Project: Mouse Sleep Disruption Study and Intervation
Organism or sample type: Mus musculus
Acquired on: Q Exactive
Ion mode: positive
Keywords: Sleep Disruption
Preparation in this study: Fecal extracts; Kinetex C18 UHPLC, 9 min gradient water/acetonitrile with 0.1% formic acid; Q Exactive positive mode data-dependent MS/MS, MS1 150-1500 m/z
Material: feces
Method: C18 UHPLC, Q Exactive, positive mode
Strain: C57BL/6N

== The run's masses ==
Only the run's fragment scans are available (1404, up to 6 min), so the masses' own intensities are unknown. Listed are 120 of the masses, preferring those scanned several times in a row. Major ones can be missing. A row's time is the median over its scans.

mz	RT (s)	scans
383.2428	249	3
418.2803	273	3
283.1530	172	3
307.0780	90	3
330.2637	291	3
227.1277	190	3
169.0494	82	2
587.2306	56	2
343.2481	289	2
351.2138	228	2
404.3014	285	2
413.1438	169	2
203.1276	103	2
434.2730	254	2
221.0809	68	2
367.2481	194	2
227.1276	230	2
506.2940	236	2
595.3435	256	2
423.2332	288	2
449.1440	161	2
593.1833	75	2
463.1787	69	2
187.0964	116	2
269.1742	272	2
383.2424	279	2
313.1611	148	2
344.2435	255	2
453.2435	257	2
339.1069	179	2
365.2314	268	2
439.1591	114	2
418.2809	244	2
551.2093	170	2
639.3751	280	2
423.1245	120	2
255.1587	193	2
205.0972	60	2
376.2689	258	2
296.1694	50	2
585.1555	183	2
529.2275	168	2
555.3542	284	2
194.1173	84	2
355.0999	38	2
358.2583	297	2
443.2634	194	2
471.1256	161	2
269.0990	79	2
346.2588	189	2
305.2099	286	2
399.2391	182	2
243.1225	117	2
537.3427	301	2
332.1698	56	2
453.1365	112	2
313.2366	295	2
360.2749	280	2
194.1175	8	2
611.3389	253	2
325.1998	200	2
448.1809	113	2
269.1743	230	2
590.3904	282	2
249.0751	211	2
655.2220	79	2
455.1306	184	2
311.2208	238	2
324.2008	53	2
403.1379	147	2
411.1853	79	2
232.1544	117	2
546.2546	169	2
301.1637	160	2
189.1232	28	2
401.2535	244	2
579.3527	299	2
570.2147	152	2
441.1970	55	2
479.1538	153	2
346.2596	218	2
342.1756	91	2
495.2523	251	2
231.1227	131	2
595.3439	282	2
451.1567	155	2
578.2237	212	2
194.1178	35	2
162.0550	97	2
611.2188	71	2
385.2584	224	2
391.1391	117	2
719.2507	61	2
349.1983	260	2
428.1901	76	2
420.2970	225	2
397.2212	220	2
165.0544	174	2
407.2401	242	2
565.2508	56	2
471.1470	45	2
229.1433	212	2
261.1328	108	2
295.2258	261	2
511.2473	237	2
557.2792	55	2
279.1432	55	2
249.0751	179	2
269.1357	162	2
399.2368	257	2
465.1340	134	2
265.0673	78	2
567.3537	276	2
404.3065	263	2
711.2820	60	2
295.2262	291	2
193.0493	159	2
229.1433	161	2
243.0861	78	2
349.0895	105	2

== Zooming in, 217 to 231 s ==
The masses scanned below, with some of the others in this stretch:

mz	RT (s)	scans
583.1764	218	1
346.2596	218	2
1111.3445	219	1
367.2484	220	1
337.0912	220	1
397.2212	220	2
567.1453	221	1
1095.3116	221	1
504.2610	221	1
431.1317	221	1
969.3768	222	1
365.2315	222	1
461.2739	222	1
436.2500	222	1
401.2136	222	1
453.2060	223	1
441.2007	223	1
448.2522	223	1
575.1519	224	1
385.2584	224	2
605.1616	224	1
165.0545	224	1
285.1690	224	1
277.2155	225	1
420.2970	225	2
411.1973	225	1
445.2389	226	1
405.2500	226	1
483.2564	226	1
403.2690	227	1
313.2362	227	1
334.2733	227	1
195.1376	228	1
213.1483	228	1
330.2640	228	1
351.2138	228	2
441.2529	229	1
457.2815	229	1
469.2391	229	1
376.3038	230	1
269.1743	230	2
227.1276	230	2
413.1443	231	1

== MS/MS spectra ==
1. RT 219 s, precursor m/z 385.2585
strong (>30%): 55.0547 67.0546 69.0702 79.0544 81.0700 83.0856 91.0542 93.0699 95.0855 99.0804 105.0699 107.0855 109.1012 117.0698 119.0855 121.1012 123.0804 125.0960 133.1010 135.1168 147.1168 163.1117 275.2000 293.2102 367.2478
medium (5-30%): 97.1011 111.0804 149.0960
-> Composition C21H37O6+; not identified further. (p = 1.00).
Peak assignments: 55.0547 C4H7+; 67.0546 C5H7+; 69.0702 C5H9+; 79.0544 C6H7+; 81.0700 C6H9+; 83.0856 C6H11+; 91.0542 C7H7+; 93.0699 C7H9+; 95.0855 C7H11+; 97.1011 C7H13+; 99.0804 C6H11O+; 105.0699 C8H9+; 107.0855 C8H11+; 109.1012 C8H13+; 111.0804 C7H11O+; 117.0698 C9H9+; 119.0855 C9H11+; 121.1012 C9H13+; 123.0804 C8H11O+; 125.0960 C8H13O+; 133.1010 C10H13+; 135.1168 C10H15+; 147.1168 C11H15+; 149.0960 C10H13O+; 163.1117 C11H15O+; 275.2000 C18H27O2+; 293.2102 C18H29O3+ loss of C3H8O3; 367.2478 C21H35O5+ loss of H2O

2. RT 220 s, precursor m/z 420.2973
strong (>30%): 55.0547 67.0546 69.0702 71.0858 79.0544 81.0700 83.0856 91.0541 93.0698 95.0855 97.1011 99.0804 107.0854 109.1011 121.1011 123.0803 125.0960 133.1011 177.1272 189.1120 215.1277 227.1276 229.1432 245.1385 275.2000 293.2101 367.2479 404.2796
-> Ion C21H42NO7+, likely [M+NH4]+ of C21H38O7; structure open. (p = 0.98).
Peak assignments: 55.0547 C4H7+; 67.0546 C5H7+; 69.0702 C5H9+; 71.0858 C5H11+; 79.0544 C6H7+; 81.0700 C6H9+; 83.0856 C6H11+; 91.0541 C7H7+; 93.0698 C7H9+; 95.0855 C7H11+; 97.1011 C7H13+; 99.0804 C6H11O+; 107.0854 C8H11+; 109.1011 C8H13+; 121.1011 C9H13+; 123.0803 C8H11O+; 125.0960 C8H13O+; 133.1011 C10H13+; 177.1272 C12H17O+; 189.1120 C9H17O4+; 215.1277 C11H19O4+; 227.1276 C12H19O4+; 229.1432 C12H21O4+ loss of C9H21NO3; 245.1385 C12H21O5+ loss of C9H21NO2; 275.2000 C18H27O2+; 293.2101 C18H29O3+; 367.2479 C21H35O5+ loss of 2 H2O + NH3

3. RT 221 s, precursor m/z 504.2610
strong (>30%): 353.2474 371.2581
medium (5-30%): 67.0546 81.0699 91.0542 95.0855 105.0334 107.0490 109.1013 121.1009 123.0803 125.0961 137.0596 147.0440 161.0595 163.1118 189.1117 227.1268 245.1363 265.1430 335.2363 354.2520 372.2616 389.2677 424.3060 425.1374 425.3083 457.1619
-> Tentative composition C24H42NO8S+.

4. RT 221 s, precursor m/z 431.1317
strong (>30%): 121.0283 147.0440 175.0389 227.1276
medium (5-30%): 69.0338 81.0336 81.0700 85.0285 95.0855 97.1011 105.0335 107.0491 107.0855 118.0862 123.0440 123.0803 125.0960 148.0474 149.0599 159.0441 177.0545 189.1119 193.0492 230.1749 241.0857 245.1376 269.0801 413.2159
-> Tentative composition C22H23O9+. (p = 0.66).
Peak assignments: 69.0338 C4H5O+; 81.0336 C5H5O+; 81.0700 C6H9+; 85.0285 C4H5O2+; 95.0855 C7H11+; 97.1011 C7H13+; 105.0335 C7H5O+; 107.0491 C7H7O+; 107.0855 C8H11+; 121.0283 C7H5O2+; 123.0440 C7H7O2+; 123.0803 C8H11O+; 125.0960 C8H13O+; 147.0440 C9H7O2+; 149.0599 C9H9O2+; 159.0441 C10H7O2+; 175.0389 C10H7O3+; 177.0545 C10H9O3+; 193.0492 C10H9O4+; 241.0857 C15H13O3+ loss of C7H10O6; 269.0801 C16H13O4+ loss of C6H10O5

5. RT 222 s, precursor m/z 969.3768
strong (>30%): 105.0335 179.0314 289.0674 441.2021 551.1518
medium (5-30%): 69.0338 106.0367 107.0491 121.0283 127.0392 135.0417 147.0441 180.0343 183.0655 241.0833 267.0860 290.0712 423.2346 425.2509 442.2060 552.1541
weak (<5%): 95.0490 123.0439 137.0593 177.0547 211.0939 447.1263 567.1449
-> By mass alone: 127.0392 C6H7O3+, 69.0338 C4H5O+. No confident formula. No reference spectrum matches.

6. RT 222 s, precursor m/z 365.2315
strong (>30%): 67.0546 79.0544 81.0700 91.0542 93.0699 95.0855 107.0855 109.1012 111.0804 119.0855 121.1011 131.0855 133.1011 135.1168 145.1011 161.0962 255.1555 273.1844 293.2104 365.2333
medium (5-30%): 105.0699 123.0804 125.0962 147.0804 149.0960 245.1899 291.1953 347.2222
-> Composition C21H33O5+; not identified further. (p = 1.00).
Peak assignments: 67.0546 C5H7+; 79.0544 C6H7+; 81.0700 C6H9+; 91.0542 C7H7+; 93.0699 C7H9+; 95.0855 C7H11+; 105.0699 C8H9+; 107.0855 C8H11+; 109.1012 C8H13+; 111.0804 C7H11O+; 119.0855 C9H11+; 121.1011 C9H13+; 123.0804 C8H11O+; 125.0962 C8H13O+; 131.0855 C10H11+; 133.1011 C10H13+; 135.1168 C10H15+; 145.1011 C11H13+; 147.0804 C10H11O+; 149.0960 C10H13O+; 161.0962 C11H13O+; 245.1899 C17H25O+ loss of C4H8O4; 273.1844 C18H25O2+ loss of C3H8O3; 291.1953 C18H27O3+ loss of C3H6O2; 293.2104 C18H29O3+ loss of C3H4O2; 347.2222 C21H31O4+ loss of H2O; 365.2333 precursor

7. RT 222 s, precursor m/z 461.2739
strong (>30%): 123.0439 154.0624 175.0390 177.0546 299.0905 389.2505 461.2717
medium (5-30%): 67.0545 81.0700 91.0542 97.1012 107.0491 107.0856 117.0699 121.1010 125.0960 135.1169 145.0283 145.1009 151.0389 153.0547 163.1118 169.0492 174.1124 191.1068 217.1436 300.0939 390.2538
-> Tentative composition C21H42NaO9+. A better scan would help confirm this. (p = 0.67).
Possible structures for C21H42O9 [M+Na]+ (probability): 0.15 CC(O)COC(C)COC(C)COC(C)COC(C)COC(C)COCCC(=O)O; 0.07 CC(O)COC(C)COC(C)COC(C)COC(C)COC(C)COC(C)C(=O)O (in silico); 0.78 not listed
Peak assignments: 67.0545 C5H7+; 81.0700 C6H9+; 91.0542 C7H7+; 97.1012 C7H13+; 107.0491 C7H7O+; 107.0856 C8H11+; 117.0699 C9H9+; 121.1010 C9H13+; 123.0439 C7H7O2+; 125.0960 C8H13O+; 135.1169 C10H15+; 145.0283 C9H5O2+; 145.1009 C11H13+; 151.0389 C8H7O3+; 153.0547 C8H9O3+; 154.0624 C8H10O3+•; 163.1118 C11H15O+; 169.0492 C8H9O4+; 175.0390 C10H7O3+; 177.0546 C10H9O3+; 191.1068 C12H15O2+; 217.1436 C11H21O4+; 389.2505 C18H38NaO7+ loss of C3H4O2; 461.2717 precursor

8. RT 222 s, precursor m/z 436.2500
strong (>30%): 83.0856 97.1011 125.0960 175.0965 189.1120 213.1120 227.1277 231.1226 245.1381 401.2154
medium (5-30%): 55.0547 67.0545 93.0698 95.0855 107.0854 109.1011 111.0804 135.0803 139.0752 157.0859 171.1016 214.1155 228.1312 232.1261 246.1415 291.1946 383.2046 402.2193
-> By mass alone: 109.1011 C8H13+, 107.0854 C8H11+, 97.1011 C7H13+, 95.0855 C7H11+, 93.0698 C7H9+, 83.0856 C6H11+, 67.0545 C5H7+, 55.0547 C4H7+. No confident formula. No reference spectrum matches.

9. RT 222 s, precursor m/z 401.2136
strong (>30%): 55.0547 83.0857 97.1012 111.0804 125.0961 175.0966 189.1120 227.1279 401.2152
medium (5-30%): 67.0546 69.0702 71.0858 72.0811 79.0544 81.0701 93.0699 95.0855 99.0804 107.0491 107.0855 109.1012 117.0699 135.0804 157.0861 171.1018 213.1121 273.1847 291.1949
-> Tentative composition C20H33O8+. (p = 0.70).
Peak assignments: 55.0547 C4H7+; 67.0546 C5H7+; 69.0702 C5H9+; 71.0858 C5H11+; 79.0544 C6H7+; 81.0701 C6H9+; 83.0857 C6H11+; 93.0699 C7H9+; 95.0855 C7H11+; 97.1012 C7H13+; 99.0804 C6H11O+; 107.0491 C7H7O+; 107.0855 C8H11+; 109.1012 C8H13+; 111.0804 C7H11O+; 117.0699 C9H9+; 125.0961 C8H13O+; 135.0804 C9H11O+; 157.0861 C8H13O3+; 171.1018 C9H15O3+; 175.0966 C8H15O4+; 189.1120 C9H17O4+; 213.1121 C11H17O4+ loss of C9H16O4; 227.1279 C12H19O4+ loss of C8H14O4; 273.1847 C18H25O2+; 291.1949 C18H27O3+ loss of C2H6O5; 401.2152 precursor

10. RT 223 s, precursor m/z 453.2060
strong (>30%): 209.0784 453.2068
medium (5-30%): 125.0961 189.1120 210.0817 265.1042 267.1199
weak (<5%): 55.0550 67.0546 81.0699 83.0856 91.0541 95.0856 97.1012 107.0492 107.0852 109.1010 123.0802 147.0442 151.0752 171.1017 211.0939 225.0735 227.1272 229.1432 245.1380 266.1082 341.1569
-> Ion C21H34NaO9+, likely [M+Na]+ of C21H34O9; structure open. (p = 0.88).
Peak assignments: 97.1012 C7H13+; 125.0961 C8H13O+; 189.1120 C9H17O4+; 209.0784 C9H14NaO4+; 225.0735 C9H14NaO5+; 245.1380 C12H21O5+; 265.1042 C12H18NaO5+ loss of C9H16O4; 267.1199 C12H20NaO5+ loss of C9H14O4; 453.2068 precursor

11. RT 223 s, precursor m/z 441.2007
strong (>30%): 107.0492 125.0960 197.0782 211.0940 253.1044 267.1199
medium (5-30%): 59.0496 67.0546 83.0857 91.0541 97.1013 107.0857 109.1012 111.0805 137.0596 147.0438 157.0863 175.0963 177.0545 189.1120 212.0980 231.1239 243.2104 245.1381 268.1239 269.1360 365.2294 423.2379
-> By mass alone: 157.0863 C8H13O3+, 109.1012 C8H13+, 107.0857 C8H11+, 97.1013 C7H13+, 91.0541 C7H7+, 83.0857 C6H11+, 67.0546 C5H7+, 59.0496 C3H7O+. Commonly read as 91.0541 (benzyl or tropylium), though other structures fit. No confident formula. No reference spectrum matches.

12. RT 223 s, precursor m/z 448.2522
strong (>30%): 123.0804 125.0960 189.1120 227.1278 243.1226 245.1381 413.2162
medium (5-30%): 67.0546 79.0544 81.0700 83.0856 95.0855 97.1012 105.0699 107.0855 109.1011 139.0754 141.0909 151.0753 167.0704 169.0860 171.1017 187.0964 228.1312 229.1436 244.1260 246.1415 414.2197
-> Comes out with scan 10, and together they fit one molecule, C21H34O9, as [M+Na]+ there and [M+NH4]+ here. That would make the ion C21H38NO9+.
Peak assignments: 67.0546 C5H7+; 79.0544 C6H7+; 81.0700 C6H9+; 83.0856 C6H11+; 95.0855 C7H11+; 97.1012 C7H13+; 105.0699 C8H9+; 107.0855 C8H11+; 109.1011 C8H13+; 123.0804 C8H11O+; 125.0960 C8H13O+; 139.0754 C8H11O2+; 141.0909 C8H13O2+; 151.0753 C9H11O2+; 167.0704 C9H11O3+; 169.0860 C9H13O3+; 171.1017 C9H15O3+; 187.0964 C9H15O4+; 189.1120 C9H17O4+; 227.1278 C12H19O4+; 229.1436 C12H21O4+; 243.1226 C12H19O5+; 245.1381 C12H21O5+; 413.2162 C21H33O8+ loss of H2O + NH3

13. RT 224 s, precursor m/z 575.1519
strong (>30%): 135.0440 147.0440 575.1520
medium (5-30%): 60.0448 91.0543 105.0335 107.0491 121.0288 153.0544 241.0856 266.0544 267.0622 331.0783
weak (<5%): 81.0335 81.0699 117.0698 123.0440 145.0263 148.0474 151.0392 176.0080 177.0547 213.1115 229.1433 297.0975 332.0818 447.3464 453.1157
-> Tentative composition C29H28NaO11+. (p = 0.56).
Peak assignments: 91.0543 C7H7+; 105.0335 C7H5O+; 107.0491 C7H7O+; 121.0288 C7H5O2+; 135.0440 C8H7O2+; 145.0263 C7H6NaO2+; 147.0440 C9H7O2+; 153.0544 C8H9O3+; 241.0856 C15H13O3+; 267.0622 C14H12NaO4+; 297.0975 C14H17O7+; 331.0783 C15H16NaO7+; 575.1520 precursor

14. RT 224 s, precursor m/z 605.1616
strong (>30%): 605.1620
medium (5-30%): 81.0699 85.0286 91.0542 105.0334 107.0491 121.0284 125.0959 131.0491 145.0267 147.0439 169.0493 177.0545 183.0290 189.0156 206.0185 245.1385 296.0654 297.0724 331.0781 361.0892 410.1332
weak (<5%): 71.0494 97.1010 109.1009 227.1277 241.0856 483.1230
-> By mass alone: 109.1009 C8H13+, 97.1010 C7H13+, 91.0542 C7H7+, 85.0286 C4H5O2+, 81.0699 C6H9+, 71.0494 C4H7O+. Commonly read as 91.0542 (benzyl or tropylium), though other structures fit. Ranked ion formulas (unconfirmed): C25H34O15P+, score 0.20. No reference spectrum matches.

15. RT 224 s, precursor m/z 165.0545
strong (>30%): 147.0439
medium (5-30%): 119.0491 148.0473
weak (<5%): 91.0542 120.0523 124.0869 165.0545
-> Composition C9H9O3+; not identified further. (p = 1.00). Likely class: Cinnamic acids and derivatives.
Peak assignments: 119.0491 C8H7O+ loss of CH2O2; 147.0439 C9H7O2+ loss of H2O; 165.0545 precursor

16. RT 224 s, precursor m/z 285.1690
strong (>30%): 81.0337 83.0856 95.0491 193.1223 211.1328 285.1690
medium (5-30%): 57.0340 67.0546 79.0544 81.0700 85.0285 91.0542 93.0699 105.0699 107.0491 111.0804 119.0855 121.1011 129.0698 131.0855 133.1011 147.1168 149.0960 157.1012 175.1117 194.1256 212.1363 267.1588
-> Composition C15H25O5+; not identified further. (p = 1.00). Likely class: Fatty Acyls.
Peak assignments: 57.0340 C3H5O+; 67.0546 C5H7+; 79.0544 C6H7+; 81.0337 C5H5O+; 81.0700 C6H9+; 83.0856 C6H11+; 85.0285 C4H5O2+; 91.0542 C7H7+ loss of C8H18O5; 93.0699 C7H9+ loss of C8H16O5; 95.0491 C6H7O+ loss of C9H18O4; 105.0699 C8H9+ loss of C7H16O5; 107.0491 C7H7O+ loss of C8H18O4; 111.0804 C7H11O+ loss of C8H14O4; 119.0855 C9H11+ loss of C6H14O5; 121.1011 C9H13+ loss of C6H12O5; 129.0698 C10H9+; 131.0855 C10H11+; 133.1011 C10H13+ loss of C5H12O5; 147.1168 C11H15+ loss of C4H10O5; 149.0960 C10H13O+ loss of C5H12O4; 157.1012 C12H13+; 175.1117 C12H15O+; 193.1223 C12H17O2+ loss of C3H8O3; 211.1328 C12H19O3+ loss of C3H6O2; 267.1588 C15H23O4+ loss of H2O; 285.1690 precursor

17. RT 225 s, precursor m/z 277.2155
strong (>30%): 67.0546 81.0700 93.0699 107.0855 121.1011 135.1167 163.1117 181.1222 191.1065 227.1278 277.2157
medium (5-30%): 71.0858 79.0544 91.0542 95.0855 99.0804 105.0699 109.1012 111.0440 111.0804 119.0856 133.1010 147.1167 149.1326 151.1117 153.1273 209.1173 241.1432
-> Composition C18H29O2+; not identified further. (p = 1.00).
Peak assignments: 67.0546 C5H7+; 71.0858 C5H11+; 79.0544 C6H7+ loss of C12H22O2; 81.0700 C6H9+ loss of C12H20O2; 91.0542 C7H7+ loss of C11H22O2; 93.0699 C7H9+ loss of C11H20O2; 95.0855 C7H11+ loss of C11H18O2; 99.0804 C6H11O+ loss of C12H18O; 105.0699 C8H9+ loss of C10H20O2; 107.0855 C8H11+ loss of C10H18O2; 109.1012 C8H13+ loss of C10H16O2; 111.0440 C6H7O2+ loss of C12H22; 111.0804 C7H11O+ loss of C11H18O; 119.0856 C9H11+ loss of C9H18O2; 121.1011 C9H13+ loss of C9H16O2; 133.1010 C10H13+ loss of C8H16O2; 135.1167 C10H15+ loss of C8H14O2; 147.1167 C11H15+ loss of C7H14O2; 149.1326 C11H17+ loss of C7H12O2; 151.1117 C10H15O+ loss of C8H14O; 153.1273 C10H17O+ loss of C8H12O; 163.1117 C11H15O+ loss of C7H14O; 181.1222 C11H17O2+ loss of C7H12; 191.1065 C12H15O2+ loss of C6H14; 277.2157 precursor

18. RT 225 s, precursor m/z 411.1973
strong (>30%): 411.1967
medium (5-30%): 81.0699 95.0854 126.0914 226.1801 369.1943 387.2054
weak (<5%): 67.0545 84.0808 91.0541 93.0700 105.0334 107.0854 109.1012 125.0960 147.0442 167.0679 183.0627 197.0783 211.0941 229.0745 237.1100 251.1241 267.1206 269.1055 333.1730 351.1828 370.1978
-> By mass alone: 126.0914 C7H12NO+, 109.1012 C8H13+, 107.0854 C8H11+, 95.0854 C7H11+, 93.0700 C7H9+, 91.0541 C7H7+, 84.0808 C5H10N+, 81.0699 C6H9+, 67.0545 C5H7+. Commonly read as 91.0541 (benzyl or tropylium), 84.0808 (lysine or pipecolate immonium), though other structures fit. No confident formula. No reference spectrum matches.

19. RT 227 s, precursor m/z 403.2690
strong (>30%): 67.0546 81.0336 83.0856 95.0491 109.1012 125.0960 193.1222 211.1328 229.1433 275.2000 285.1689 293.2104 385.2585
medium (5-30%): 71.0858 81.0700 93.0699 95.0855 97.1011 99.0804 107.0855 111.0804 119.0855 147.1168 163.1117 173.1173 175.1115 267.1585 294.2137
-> Comes out with scan 2, and together they fit one molecule, C21H38O7, as [M+NH4]+ there and [M+H]+ here. Tentatively the lipid MG 18:2;O3 (C21H38O7, [M+H]+). (p = 0.85).
Peak assignments: 67.0546 C5H7+; 71.0858 C5H11+; 81.0336 C5H5O+; 81.0700 C6H9+; 83.0856 C6H11+; 93.0699 C7H9+; 95.0491 C6H7O+; 95.0855 C7H11+; 97.1011 C7H13+; 99.0804 C6H11O+; 107.0855 C8H11+; 109.1012 C8H13+; 111.0804 C7H11O+; 119.0855 C9H11+; 125.0960 C8H13O+; 147.1168 C11H15+; 163.1117 C11H15O+; 173.1173 C9H17O3+; 175.1115 C12H15O+; 193.1222 C12H17O2+; 211.1328 C12H19O3+ loss of C9H20O4; 229.1433 C12H21O4+ loss of C9H18O3; 275.2000 C18H27O2+; 285.1689 C15H25O5+ loss of C6H14O2; 293.2104 C18H29O3+; 385.2585 C21H37O6+ loss of H2O

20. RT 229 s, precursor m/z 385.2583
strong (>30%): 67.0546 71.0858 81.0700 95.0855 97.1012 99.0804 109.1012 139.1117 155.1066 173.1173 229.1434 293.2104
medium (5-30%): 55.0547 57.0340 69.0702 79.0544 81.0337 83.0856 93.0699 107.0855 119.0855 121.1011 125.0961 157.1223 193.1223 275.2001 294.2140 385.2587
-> Comes out with scan 19, and together they fit one molecule, C21H38O7, as [M+H]+ there and [M+H-H2O]+ here. So this ion is probably C21H37O6+.
Peak assignments: 55.0547 C4H7+; 57.0340 C3H5O+; 67.0546 C5H7+; 69.0702 C5H9+; 71.0858 C5H11+; 79.0544 C6H7+; 81.0337 C5H5O+; 81.0700 C6H9+; 83.0856 C6H11+; 93.0699 C7H9+; 95.0855 C7H11+; 97.1012 C7H13+; 99.0804 C6H11O+; 107.0855 C8H11+; 109.1012 C8H13+; 119.0855 C9H11+; 121.1011 C9H13+; 125.0961 C8H13O+; 139.1117 C9H15O+; 155.1066 C9H15O2+; 157.1223 C9H17O2+; 173.1173 C9H17O3+; 193.1223 C12H17O2+ loss of C9H20O4; 229.1434 C12H21O4+ loss of C9H16O2; 275.2001 C18H27O2+; 293.2104 C18H29O3+ loss of C3H8O3; 385.2587 precursor

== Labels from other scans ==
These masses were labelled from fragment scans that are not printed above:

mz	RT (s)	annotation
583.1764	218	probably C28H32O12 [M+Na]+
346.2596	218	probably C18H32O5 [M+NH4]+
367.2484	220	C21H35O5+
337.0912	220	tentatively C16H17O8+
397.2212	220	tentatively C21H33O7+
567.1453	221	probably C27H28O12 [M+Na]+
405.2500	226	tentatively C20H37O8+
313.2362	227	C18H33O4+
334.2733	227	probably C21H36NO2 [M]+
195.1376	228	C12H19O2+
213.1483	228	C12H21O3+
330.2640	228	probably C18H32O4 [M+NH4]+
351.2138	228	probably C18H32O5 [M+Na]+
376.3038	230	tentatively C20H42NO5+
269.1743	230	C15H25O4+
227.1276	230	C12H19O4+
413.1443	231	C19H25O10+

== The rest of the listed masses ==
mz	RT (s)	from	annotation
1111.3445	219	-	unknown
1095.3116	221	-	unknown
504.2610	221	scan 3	tentatively C24H42NO8S+
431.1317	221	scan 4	tentatively C22H23O9+
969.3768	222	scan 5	unknown
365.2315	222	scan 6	C21H33O5+
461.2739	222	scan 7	tentatively C21H42NaO9+
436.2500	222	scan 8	unknown
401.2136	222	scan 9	tentatively C20H33O8+
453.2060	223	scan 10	probably C21H34O9 [M+Na]+
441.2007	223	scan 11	unknown
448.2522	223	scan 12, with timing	probably [M+NH4]+ of the molecule that gives 453.2060 (C21H34O9)
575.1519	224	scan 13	tentatively C29H28NaO11+
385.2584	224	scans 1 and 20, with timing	probably [M+H-H2O]+ of the molecule that gives 403.2690 (tentatively MG 18:2;O3)
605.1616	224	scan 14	unknown
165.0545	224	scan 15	C9H9O3+
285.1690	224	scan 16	C15H25O5+
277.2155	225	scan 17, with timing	probably [M+H-2H2O]+ of the molecule that gives 330.2640 (C18H32O4)
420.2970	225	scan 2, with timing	probably [M+NH4]+ of the molecule that gives 403.2690 (tentatively MG 18:2;O3)
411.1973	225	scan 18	unknown
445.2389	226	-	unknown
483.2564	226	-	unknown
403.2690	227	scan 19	tentatively MG 18:2;O3, C21H38O7 [M+H]+
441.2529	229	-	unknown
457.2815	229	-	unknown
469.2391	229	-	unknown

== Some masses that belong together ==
- At 223 s, 2 masses probably come from one molecule, C21H34O9: 453.2060 [M+Na]+ and 448.2522 [M+NH4]+.
- At 227 s, 3 masses probably come from one molecule, tentatively MG 18:2;O3 (C21H38O7): 403.2690 [M+H]+, 420.2970 [M+NH4]+ and 385.2584 [M+H-H2O]+.
- At 228 s, 2 masses probably come from one molecule, C18H32O4: 330.2640 [M+NH4]+ and 277.2155 [M+H-2H2O]+.